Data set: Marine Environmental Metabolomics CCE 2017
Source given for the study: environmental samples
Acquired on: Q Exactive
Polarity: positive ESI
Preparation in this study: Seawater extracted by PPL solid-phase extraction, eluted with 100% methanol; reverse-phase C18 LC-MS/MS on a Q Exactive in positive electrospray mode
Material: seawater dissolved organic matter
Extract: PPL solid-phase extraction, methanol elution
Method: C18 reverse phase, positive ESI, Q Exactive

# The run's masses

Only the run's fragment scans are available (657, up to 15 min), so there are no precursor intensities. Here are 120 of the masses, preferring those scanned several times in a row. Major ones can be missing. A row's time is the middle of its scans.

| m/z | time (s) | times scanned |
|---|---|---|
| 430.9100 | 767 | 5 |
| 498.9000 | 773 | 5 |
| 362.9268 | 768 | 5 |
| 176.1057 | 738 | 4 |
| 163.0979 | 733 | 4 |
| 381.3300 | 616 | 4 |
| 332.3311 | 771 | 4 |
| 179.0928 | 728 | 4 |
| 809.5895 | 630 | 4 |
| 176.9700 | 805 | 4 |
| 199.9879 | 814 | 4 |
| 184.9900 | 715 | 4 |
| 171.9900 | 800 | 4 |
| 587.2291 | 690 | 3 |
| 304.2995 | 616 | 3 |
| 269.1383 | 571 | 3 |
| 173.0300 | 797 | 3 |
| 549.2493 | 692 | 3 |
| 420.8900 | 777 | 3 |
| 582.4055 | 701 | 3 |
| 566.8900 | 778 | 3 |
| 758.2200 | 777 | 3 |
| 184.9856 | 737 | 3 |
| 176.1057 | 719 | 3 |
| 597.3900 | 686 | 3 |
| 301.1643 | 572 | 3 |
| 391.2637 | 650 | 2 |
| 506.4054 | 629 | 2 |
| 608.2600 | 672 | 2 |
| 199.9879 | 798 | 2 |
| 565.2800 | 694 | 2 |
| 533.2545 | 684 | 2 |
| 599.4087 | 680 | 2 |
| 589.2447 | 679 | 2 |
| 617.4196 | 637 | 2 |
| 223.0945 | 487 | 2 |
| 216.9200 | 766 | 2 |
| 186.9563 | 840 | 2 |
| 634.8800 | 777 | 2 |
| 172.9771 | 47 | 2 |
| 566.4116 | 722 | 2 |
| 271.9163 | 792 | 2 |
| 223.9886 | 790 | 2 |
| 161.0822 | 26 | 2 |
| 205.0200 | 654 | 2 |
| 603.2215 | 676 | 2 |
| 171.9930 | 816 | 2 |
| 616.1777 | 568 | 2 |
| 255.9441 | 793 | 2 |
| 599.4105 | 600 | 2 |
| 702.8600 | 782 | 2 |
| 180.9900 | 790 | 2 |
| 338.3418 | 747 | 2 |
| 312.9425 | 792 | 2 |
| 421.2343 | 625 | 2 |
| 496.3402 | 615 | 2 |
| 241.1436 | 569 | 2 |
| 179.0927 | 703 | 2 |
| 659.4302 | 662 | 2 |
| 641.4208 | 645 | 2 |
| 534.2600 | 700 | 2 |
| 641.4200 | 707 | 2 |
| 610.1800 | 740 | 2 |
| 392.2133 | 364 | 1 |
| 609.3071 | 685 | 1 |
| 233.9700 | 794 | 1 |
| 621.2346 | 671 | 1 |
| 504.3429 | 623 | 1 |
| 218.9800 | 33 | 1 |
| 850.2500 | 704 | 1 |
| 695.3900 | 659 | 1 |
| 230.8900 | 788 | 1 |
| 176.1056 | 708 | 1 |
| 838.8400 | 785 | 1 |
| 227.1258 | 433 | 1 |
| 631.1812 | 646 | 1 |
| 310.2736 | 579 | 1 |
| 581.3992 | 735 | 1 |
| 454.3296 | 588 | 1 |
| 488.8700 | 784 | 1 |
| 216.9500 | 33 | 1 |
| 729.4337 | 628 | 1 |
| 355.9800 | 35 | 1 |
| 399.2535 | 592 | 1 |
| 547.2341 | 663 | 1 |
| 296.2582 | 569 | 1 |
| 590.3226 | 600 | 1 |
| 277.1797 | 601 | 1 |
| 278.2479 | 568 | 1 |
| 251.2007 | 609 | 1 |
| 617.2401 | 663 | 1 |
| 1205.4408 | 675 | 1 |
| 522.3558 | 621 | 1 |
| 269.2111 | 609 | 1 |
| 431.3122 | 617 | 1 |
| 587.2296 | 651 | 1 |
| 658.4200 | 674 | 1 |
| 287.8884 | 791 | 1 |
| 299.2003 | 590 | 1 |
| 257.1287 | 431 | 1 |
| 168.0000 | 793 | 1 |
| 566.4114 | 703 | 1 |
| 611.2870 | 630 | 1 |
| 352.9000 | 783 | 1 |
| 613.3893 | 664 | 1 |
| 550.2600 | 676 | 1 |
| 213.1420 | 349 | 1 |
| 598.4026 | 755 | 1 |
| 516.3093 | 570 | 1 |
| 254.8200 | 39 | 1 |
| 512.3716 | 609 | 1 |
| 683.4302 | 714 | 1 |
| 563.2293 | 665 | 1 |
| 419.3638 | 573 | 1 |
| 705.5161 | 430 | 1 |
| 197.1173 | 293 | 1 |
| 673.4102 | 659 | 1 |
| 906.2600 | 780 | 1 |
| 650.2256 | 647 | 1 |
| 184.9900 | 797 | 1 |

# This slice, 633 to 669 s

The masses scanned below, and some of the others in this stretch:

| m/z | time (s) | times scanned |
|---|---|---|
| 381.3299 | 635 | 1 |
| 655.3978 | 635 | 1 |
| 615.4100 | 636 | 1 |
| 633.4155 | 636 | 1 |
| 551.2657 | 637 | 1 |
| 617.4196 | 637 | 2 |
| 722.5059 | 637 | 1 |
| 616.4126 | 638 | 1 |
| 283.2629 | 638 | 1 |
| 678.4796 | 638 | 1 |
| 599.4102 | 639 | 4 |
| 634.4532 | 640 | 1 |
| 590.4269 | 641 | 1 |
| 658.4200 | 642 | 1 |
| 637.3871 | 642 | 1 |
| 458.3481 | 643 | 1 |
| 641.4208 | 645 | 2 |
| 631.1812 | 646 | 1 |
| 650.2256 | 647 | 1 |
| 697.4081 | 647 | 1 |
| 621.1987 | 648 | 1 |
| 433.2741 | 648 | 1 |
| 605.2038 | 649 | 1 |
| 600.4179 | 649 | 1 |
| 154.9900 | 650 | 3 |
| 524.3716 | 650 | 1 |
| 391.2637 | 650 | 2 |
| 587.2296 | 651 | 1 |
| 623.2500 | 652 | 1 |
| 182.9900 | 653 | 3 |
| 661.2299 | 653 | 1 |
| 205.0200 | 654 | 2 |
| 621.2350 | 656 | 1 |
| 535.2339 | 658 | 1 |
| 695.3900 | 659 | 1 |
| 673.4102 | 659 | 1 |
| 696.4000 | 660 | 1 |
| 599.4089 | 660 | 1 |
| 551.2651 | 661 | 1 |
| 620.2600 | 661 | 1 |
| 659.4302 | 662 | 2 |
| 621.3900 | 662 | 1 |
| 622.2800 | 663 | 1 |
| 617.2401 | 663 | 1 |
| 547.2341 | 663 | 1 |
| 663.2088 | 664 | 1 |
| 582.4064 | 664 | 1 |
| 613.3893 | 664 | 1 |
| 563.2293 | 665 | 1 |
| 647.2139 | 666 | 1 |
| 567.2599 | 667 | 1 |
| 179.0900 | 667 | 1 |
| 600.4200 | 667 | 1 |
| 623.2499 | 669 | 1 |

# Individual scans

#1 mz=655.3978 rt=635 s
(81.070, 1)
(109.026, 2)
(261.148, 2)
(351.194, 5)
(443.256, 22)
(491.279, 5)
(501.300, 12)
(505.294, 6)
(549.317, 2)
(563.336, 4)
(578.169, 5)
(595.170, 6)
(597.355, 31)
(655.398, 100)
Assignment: C40H56NaO6+; most likely C40H56O6 as [M+Na]+. No structure assigned.
Peaks:
655.398: precursor
597.355: C37H50NaO5+
501.300: C33H41O4+
491.279: C31H39O5+
443.256: C28H36NaO3+
351.194: C21H28NaO3+
109.026: C4H6NaO2+
81.070: C6H9+

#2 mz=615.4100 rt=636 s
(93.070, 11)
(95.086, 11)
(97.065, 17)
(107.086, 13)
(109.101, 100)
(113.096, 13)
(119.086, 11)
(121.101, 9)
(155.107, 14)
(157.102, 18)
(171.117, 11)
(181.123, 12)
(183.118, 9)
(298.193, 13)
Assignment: Low-mass fragments fit 171.117 C13H15+, 157.102 C12H13+, 155.107 C9H15O2+, 121.101 C9H13+, 119.086 C9H11+, 113.096 C7H13O+, 109.101 C8H13+, 107.086 C8H11+, 97.065 C6H9O+, 95.086 C7H11+, 93.070 C7H9+. Ranked ion formulas (unconfirmed): C33H59O10+ 0.49. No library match.

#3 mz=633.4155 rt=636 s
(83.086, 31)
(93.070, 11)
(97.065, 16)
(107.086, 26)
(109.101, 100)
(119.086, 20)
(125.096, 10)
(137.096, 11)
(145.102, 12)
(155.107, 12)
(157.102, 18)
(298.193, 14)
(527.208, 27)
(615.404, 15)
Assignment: Elutes with scan 1, and together they fit one molecule, C40H56O6, as [M+Na]+ there and [M+H]+ here. [M+H]+ of C40H56O6; a weak lead is 19'-Hydroxyfucoxanthinol, CC(C=CC=C(C=C=C1C(C)(C)CC(O)CC1(C)O)CO)=CC=CC=C(C)C=CC=C(C)C(=O)CC12OC1(C)CC(O)CC2(C)C or something close to it. Likely class: Prenol lipids.
Peaks:
615.404: C40H55O5+
298.193: C20H26O2+•
157.102: C12H13+
155.107: C9H15O2+
145.102: C11H13+
137.096: C9H13O+
125.096: C8H13O+
119.086: C9H11+
109.101: C8H13+
107.086: C8H11+
97.065: C6H9O+
93.070: C7H9+
83.086: C6H11+

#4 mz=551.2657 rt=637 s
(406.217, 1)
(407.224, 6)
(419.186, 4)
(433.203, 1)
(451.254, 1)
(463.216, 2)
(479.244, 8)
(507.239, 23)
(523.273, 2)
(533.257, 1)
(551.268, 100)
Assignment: Ranked ion formulas (unconfirmed): C33H35N4O4+ 0.32. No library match.

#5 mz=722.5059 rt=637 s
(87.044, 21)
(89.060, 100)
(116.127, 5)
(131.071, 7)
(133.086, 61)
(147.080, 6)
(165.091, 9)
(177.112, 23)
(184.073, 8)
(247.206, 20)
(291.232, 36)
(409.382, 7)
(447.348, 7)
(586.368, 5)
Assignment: [M+NH4]+ of C37H68O12; a weak lead is CCCCCCCCCc1ccc(OCCOCCOCCOCCOCCOCCOCCOCCOCCOCCOCCO)cc1 or something close to it.
Ranked candidates for C37H68O12 [M+NH4]+:
CCCCCCCCCc1ccc(OCCOCCOCCOCCOCCOCCOCCOCCOCCOCCOCCO)cc1, p=0.37
CCCCCCC(C)(C)c1ccc(OCCOCCOCCOCCOCCOCCOCCOCCOCCOCCOCCO)cc1, p=0.11
CCC(C)CCC(CC)c1ccc(OCCOCCOCCOCCOCCOCCOCCOCCOCCOCCOCCO)cc1, p=0.06
other, p=0.46
Peaks:
291.232: C19H31O2+
247.206: C17H27O+
177.112: C8H17O4+
165.091: C10H13O2+
147.080: C10H11O+
133.086: C6H13O3+
131.071: C6H11O3+
89.060: C4H9O2+
87.044: C4H7O2+

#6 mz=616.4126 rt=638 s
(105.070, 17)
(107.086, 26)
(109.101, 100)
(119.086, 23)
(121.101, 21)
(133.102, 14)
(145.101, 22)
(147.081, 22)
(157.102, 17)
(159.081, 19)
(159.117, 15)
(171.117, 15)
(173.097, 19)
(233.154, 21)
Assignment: Low-mass fragments fit 171.117 C13H15+, 159.117 C12H15+, 157.102 C12H13+, 145.101 C11H13+, 133.102 C10H13+, 121.101 C9H13+, 119.086 C9H11+, 109.101 C8H13+, 107.086 C8H11+, 105.070 C8H9+. No confident formula. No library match.

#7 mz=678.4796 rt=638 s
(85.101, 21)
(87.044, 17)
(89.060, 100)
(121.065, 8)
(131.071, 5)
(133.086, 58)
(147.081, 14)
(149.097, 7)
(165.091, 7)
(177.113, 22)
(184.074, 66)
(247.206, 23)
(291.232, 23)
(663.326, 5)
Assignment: Low-mass fragments fit 165.091 C10H13O2+, 149.097 C10H13O+, 133.086 C6H13O3+, 131.071 C6H11O3+, 121.065 C8H9O+, 89.060 C4H9O2+, 87.044 C4H7O2+, 85.101 C6H13+. No confident formula. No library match.

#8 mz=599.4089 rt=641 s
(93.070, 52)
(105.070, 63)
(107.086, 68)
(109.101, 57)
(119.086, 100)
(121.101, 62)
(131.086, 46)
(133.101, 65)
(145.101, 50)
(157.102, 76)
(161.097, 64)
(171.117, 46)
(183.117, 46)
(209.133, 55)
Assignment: Composition C40H55O4+; not identified further.
Peaks:
209.133: C16H17+
183.117: C14H15+
171.117: C13H15+
161.097: C11H13O+
157.102: C12H13+
145.101: C11H13+
133.101: C10H13+
131.086: C10H11+
121.101: C9H13+
119.086: C9H11+
109.101: C8H13+
107.086: C8H11+
105.070: C8H9+
93.070: C7H9+

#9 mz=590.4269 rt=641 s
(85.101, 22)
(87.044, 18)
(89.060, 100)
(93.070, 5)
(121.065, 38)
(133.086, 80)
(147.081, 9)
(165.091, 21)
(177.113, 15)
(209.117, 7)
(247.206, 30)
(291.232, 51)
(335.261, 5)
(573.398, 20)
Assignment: [M+NH4]+ of C31H56O9; a weak lead is CCCCCCCCCc1ccc(OCCOCCOCCOCCOCCOCCOCCOCCO)cc1 or something close to it. Likely class: Phenol ethers.
Ranked candidates for C31H56O9 [M+NH4]+:
CCCCCCCCCc1ccc(OCCOCCOCCOCCOCCOCCOCCOCCO)cc1, p=0.30
CCCCCCC(C)(C)c1ccc(OCCOCCOCCOCCOCCOCCOCCOCCO)cc1, p=0.20
other, p=0.50
Peaks:
291.232: C19H31O2+
247.206: C17H27O+
209.117: C12H17O3+
165.091: C10H13O2+
147.081: C10H11O+
121.065: C8H9O+
93.070: C7H9+
87.044: C4H7O2+
85.101: C6H13+

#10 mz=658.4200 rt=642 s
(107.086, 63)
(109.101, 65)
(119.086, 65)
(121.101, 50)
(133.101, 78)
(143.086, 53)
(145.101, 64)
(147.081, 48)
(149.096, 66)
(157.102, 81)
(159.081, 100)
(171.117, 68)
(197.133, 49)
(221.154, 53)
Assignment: Ion formula probably C42H57O6+. What was isolated is the M+1 isotope of that ion.

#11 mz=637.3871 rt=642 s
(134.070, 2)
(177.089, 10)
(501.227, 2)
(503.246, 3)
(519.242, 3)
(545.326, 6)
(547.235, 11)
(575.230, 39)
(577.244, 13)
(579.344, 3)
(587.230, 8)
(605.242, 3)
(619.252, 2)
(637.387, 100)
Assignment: Ion formula probably C40H54NaO5+. Another ion of the same compound would help confirm this.

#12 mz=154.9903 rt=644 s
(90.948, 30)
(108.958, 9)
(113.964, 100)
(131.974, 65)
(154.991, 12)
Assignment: Reads as inorganic or metal-containing ion.

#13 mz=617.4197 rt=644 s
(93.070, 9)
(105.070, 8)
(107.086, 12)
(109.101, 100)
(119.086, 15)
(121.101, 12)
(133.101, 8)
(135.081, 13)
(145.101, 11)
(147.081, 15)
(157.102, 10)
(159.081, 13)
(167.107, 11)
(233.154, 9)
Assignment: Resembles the [M+H]+ spectrum of Fucoxanthin (CC(=O)OC1CC(C)(C)C(=C=CC(C)=CC=CC(C)=CC=CC=C(C)C=CC=C(C)C(=O)CC23OC2(C)CC(O)CC3(C)C)C(C)(O)C1, m/z 659.4306); the precursor differs by -C2H2O. Likely C40H56O5, observed as [M+H]+. Most simply an acetyl group removed, position undetermined. The scaffold is a hypothesis.
Peaks:
159.081: C11H11O+
157.102: C12H13+
147.081: C10H11O+
145.101: C11H13+
135.081: C9H11O+
133.101: C10H13+
121.101: C9H13+
119.086: C9H11+
109.101: C8H13+
107.086: C8H11+
105.070: C8H9+
93.070: C7H9+

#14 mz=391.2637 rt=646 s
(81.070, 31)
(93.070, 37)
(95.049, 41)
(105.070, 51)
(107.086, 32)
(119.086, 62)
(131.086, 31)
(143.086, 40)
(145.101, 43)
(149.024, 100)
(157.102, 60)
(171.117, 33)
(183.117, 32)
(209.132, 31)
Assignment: Low-mass fragments fit 171.117 C13H15+, 157.102 C12H13+, 145.101 C11H13+, 143.086 C11H11+, 131.086 C10H11+, 119.086 C9H11+, 107.086 C8H11+, 105.070 C8H9+, 95.049 C6H7O+, 93.070 C7H9+, 81.070 C6H9+. No confident formula. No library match. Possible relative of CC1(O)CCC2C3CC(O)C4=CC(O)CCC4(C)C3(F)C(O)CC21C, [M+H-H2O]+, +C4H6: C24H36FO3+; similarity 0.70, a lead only.

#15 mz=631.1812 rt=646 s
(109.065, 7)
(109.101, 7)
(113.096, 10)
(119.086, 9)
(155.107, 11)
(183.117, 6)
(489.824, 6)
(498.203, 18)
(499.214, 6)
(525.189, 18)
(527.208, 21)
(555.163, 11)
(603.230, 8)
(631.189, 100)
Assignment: Low-mass fragments fit 155.107 C9H15O2+, 119.086 C9H11+, 113.096 C7H13O+, 109.101 C8H13+, 109.065 C7H9O+. No confident formula. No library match.

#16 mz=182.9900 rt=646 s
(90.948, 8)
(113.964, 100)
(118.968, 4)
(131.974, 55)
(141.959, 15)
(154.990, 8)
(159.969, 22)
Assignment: Reads as inorganic or metal-containing ion.

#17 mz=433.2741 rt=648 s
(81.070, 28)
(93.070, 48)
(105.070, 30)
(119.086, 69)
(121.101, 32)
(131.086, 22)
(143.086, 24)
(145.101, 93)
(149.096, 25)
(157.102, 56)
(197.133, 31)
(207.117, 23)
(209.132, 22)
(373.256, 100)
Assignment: Ion formula probably C29H37O3+.
Ranked candidates for C29H36O3 [M+H]+:
CC(=O)OC1CCC2(C)C(=CCC3C2CCC2(C)C(C(C)=O)=C(c4ccccc4)CC32)C1, p=0.40
other, p=0.60
Peaks:
209.132: C16H17+
207.117: C16H15+
197.133: C15H17+
157.102: C12H13+
149.096: C10H13O+
145.101: C11H13+
143.086: C11H11+
131.086: C10H11+
121.101: C9H13+
119.086: C9H11+
105.070: C8H9+
93.070: C7H9+
81.070: C6H9+

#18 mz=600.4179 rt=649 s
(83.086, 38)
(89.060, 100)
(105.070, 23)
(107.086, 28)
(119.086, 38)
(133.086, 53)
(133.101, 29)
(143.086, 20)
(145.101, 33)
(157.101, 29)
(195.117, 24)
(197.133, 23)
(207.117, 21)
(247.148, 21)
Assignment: Low-mass fragments fit 157.101 C12H13+, 145.101 C11H13+, 143.086 C11H11+, 133.101 C10H13+, 133.086 C6H13O3+, 119.086 C9H11+, 107.086 C8H11+, 105.070 C8H9+, 89.060 C4H9O2+, 83.086 C6H11+. No confident formula. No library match.

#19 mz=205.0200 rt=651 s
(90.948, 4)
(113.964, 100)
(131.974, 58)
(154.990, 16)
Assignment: Reads as inorganic or metal-containing ion.

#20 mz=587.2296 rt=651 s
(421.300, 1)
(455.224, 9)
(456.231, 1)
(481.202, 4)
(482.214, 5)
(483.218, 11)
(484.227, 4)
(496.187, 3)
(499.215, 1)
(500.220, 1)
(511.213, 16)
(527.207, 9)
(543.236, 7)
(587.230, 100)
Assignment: C35H31N4O5+; most likely C35H30N4O5 as [M+H]+. No structure assigned.
Peaks:
587.230: precursor
527.207: C33H27N4O3+
511.213: C33H27N4O2+
496.187: C29H26N3O5+
484.227: C34H30NO2+
455.224: C31H27N4+

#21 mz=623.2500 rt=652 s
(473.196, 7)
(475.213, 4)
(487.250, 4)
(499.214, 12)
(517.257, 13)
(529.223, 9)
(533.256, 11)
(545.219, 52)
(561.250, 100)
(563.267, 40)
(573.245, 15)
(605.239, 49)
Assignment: Losses from the precursor: H2O to 605.239. Ranked ion formulas (unconfirmed): C35H35N4O7+ 0.17. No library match.

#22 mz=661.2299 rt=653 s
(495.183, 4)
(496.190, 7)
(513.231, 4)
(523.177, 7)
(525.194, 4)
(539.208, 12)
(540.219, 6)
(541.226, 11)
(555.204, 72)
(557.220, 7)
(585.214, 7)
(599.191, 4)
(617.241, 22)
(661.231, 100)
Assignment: Ion formula probably C37H33N4O8+.
Peaks:
661.231: precursor
617.241: C36H33N4O6+
585.214: C35H29N4O5+
541.226: C36H31NO4+•
540.219: C36H30NO4+
525.194: C33H25N4O3+
495.183: C32H23N4O2+

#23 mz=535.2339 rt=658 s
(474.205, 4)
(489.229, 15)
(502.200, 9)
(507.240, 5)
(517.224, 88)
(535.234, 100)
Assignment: C32H31N4O4+; most likely C32H30N4O4 as [M+H]+. No structure assigned. A better scan would help confirm this.
Peaks:
535.234: precursor
517.224: C32H29N4O3+
507.240: C31H31N4O3+
489.229: C31H29N4O2+

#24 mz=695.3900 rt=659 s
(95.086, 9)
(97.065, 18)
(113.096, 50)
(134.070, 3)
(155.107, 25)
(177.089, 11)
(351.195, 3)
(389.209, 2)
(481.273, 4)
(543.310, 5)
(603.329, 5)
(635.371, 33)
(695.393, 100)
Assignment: C42H56NaO7+; most likely C42H56O7 as [M+Na]+. No structure assigned.
Peaks:
695.393: precursor
635.371: C40H52NaO5+
603.329: C35H48NaO7+
351.195: C23H27O3+
177.089: C9H14NaO2+
155.107: C9H15O2+
113.096: C7H13O+
97.065: C6H9O+
95.086: C7H11+

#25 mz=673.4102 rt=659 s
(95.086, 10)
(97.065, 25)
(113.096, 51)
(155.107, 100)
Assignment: Comes out with scan 24, and the two masses fit one molecule, C42H56O7, as [M+Na]+ there and [M+H]+ here. That would make the ion C42H57O7+.
Peaks:
155.107: C9H15O2+
113.096: C7H13O+
97.065: C6H9O+
95.086: C7H11+

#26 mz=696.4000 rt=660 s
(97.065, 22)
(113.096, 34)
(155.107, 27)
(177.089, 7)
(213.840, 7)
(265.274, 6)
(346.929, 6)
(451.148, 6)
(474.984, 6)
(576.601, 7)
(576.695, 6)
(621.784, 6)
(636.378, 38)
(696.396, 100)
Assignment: Losses from the precursor: C2H4O2 to 636.378. Low-mass fragments fit 155.107 C9H15O2+, 113.096 C7H13O+, 97.065 C6H9O+. No confident formula. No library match.

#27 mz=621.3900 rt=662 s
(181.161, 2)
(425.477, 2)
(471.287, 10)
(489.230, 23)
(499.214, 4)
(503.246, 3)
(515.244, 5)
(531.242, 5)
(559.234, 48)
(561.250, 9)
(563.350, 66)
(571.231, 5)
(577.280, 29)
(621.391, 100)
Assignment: Ion formula probably C40H54NaO4+. Another ion of the same compound would help confirm this.

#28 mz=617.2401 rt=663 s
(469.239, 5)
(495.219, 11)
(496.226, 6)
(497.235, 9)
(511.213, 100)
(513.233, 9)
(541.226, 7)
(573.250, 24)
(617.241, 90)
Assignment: Ion formula probably C36H33N4O6+.
Peaks:
617.241: precursor
573.250: C35H33N4O4+
497.235: C33H29N4O+
495.219: C33H27N4O+

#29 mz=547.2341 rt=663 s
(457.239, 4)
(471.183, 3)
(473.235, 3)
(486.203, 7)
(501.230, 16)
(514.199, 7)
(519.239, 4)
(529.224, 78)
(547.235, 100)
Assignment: C33H31N4O4+; most likely C33H30N4O4 as [M+H]+. No structure assigned.
Ranked candidates for C33H30N4O4 [M+H]+:
C=CC1=C(C)c2cc3[nH]c(cc4nc5c6c7[nH]c(cc1n2)c(C)c7C(=O)OC6(O)C(=O)CCC5C4C)c(C)c3C=C (in silico), p=0.11
other, p=0.89
Peaks:
547.235: precursor
529.224: C33H29N4O3+
519.239: C32H31N4O3+
501.230: C32H29N4O2+
473.235: C31H29N4O+
457.239: C31H29N4+

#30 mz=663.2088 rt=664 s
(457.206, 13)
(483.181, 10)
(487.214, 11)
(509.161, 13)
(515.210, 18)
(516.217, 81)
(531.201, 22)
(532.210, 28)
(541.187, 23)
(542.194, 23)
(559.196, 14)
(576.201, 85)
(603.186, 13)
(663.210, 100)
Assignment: Losses from the precursor: C2H4O2 to 603.186. Ranked ion formulas (unconfirmed): C36H39O8S2+ 0.08. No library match.

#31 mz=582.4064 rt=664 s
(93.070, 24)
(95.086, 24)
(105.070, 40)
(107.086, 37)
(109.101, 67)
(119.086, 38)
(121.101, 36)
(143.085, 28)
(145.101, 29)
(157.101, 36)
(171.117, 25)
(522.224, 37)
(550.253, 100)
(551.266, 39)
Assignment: Low-mass fragments fit 171.117 C13H15+, 157.101 C12H13+, 145.101 C11H13+, 143.085 C11H11+, 121.101 C9H13+, 119.086 C9H11+, 109.101 C8H13+, 107.086 C8H11+, 105.070 C8H9+, 95.086 C7H11+, 93.070 C7H9+. No confident formula. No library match.

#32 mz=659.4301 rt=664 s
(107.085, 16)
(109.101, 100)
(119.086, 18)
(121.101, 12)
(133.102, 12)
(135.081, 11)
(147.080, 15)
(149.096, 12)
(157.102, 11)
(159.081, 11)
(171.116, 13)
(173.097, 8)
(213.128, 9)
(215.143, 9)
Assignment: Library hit: Fucoxanthin; C42H58O6; [M+H]+; CC(=O)OC1CC(C)(C)C(=C=CC(C)=CC=CC(C)=CC=CC=C(C)C=CC=C(C)C(=O)CC23OC2(C)CC(O)CC3(C)C)C(C)(O)C1.
Peaks:
215.143: C15H19O+
173.097: C12H13O+
171.116: C13H15+
159.081: C11H11O+
157.102: C12H13+
149.096: C10H13O+
147.080: C10H11O+
135.081: C9H11O+
133.102: C10H13+
121.101: C9H13+
119.086: C9H11+
109.101: C8H13+
107.085: C8H11+

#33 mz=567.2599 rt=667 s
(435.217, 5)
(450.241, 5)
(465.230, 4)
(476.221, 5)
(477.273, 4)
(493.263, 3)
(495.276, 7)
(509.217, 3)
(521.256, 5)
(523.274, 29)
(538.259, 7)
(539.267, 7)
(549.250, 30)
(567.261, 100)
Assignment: C33H35N4O5+; most likely C33H34N4O5 as [M+H]+. No structure assigned.
Ranked candidates for C33H34N4O5 [M+H]+:
C=Cc1c2[nH]c(c1C)C=C1NC(=C3c4[nH]c(c(C)c4C(=O)C3C(=O)O)C=c3[nH]c(c(C)c3C)=C2)C(CCC(=O)O)C1C, p=0.08
C=CC1=c2cc(C)c([nH]2)=Cc2[nH]c(c(CCC(=O)O)c2C)C=c2[nH]c(c(C)c2CCC(=O)O)=C(C=O)c2cc(C)c1[nH]2, p=0.04
other, p=0.88
Peaks:
567.261: precursor
549.250: C33H33N4O4+
539.267: C32H35N4O4+
538.259: C32H34N4O4+•
521.256: C32H33N4O3+
509.217: C30H29N4O4+
495.276: C31H35N4O2+
476.221: C30H28N4O2+•
465.230: C29H29N4O2+

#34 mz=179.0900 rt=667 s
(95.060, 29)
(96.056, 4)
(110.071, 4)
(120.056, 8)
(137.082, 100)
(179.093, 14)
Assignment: Low-mass fragments fit 137.082 C6H9N4+, 95.060 C5H7N2+. No confident formula. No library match.

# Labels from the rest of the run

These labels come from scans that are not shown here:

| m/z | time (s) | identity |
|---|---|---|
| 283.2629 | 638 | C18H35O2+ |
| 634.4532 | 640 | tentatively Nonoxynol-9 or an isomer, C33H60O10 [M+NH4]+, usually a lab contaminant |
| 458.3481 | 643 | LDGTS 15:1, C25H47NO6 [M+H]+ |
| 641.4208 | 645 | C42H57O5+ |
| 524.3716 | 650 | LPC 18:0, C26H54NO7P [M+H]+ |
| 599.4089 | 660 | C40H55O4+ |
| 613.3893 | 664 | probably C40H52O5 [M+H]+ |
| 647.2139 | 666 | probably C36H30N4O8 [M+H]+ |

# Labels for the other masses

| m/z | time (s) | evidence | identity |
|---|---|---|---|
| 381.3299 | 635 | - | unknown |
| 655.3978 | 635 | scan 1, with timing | probably [M+Na]+ of the molecule that gives 633.4155 (tentatively 19'-Hydroxyfucoxanthinol or an isomer) |
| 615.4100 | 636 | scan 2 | unknown |
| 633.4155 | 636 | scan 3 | tentatively 19'-Hydroxyfucoxanthinol or an isomer, C40H56O6 [M+H]+ |
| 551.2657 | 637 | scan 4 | unknown |
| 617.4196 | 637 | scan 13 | probably C40H56O5 [M+H]+ |
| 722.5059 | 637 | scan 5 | tentatively CCCCCCCCCc1ccc(OCCOCCOCCOCCOCCOCCOCCOCCOCCOCCOCCO)cc1 or an isomer, C37H68O12 [M+NH4]+, usually a lab contaminant |
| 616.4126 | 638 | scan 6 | unknown |
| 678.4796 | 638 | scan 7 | unknown |
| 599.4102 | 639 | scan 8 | C40H55O4+ |
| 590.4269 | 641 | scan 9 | tentatively CCCCCCCCCc1ccc(OCCOCCOCCOCCOCCOCCOCCOCCO)cc1 or an isomer, C31H56O9 [M+NH4]+, usually a lab contaminant |
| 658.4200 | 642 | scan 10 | perhaps an isotope peak of C42H57O6+ |
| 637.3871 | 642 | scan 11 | tentatively C40H54NaO5+ |
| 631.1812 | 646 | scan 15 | unknown |
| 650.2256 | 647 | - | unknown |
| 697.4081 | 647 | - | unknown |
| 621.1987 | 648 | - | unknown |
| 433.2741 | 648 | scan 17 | tentatively C29H37O3+ |
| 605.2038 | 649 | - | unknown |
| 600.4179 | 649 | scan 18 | unknown |
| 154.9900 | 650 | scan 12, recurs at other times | probably an inorganic or metal-containing ion (perhaps background, or a peak's tail) |
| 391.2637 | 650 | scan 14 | unknown |
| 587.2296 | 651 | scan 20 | probably C35H30N4O5 [M+H]+ |
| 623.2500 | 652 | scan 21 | unknown |
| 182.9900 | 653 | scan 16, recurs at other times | probably an inorganic or metal-containing ion (perhaps background, or a peak's tail) |
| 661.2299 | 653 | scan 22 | tentatively C37H33N4O8+ |
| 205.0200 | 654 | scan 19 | probably an inorganic or metal-containing ion |
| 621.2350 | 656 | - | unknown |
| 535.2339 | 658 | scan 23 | probably C32H30N4O4 [M+H]+ |
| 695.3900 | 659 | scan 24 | probably C42H56O7 [M+Na]+ |
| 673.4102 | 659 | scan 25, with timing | probably [M+H]+ of the molecule that gives 695.3900 (C42H56O7) |
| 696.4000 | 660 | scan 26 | unknown |
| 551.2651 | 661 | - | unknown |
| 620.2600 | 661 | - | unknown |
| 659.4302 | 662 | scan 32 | putatively Fucoxanthin, C42H58O6 [M+H]+ |
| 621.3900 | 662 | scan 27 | tentatively C40H54NaO4+ |
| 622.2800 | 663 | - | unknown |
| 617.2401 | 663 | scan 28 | tentatively C36H33N4O6+ |
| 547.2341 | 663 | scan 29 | probably C33H30N4O4 [M+H]+ |
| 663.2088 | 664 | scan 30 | unknown |
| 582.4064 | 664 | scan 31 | unknown |
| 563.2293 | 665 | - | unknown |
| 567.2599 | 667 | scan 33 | probably C33H34N4O5 [M+H]+ |
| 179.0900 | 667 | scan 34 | unknown |
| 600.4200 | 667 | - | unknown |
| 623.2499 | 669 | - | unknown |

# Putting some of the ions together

- At 636 s, 2 masses probably come from one molecule, tentatively 19'-Hydroxyfucoxanthinol or an isomer (C40H56O6): 633.4155 [M+H]+ and 655.3978 [M+Na]+.
- At 659 s, 2 masses probably come from one molecule, C42H56O7: 695.3900 [M+Na]+ and 673.4102 [M+H]+.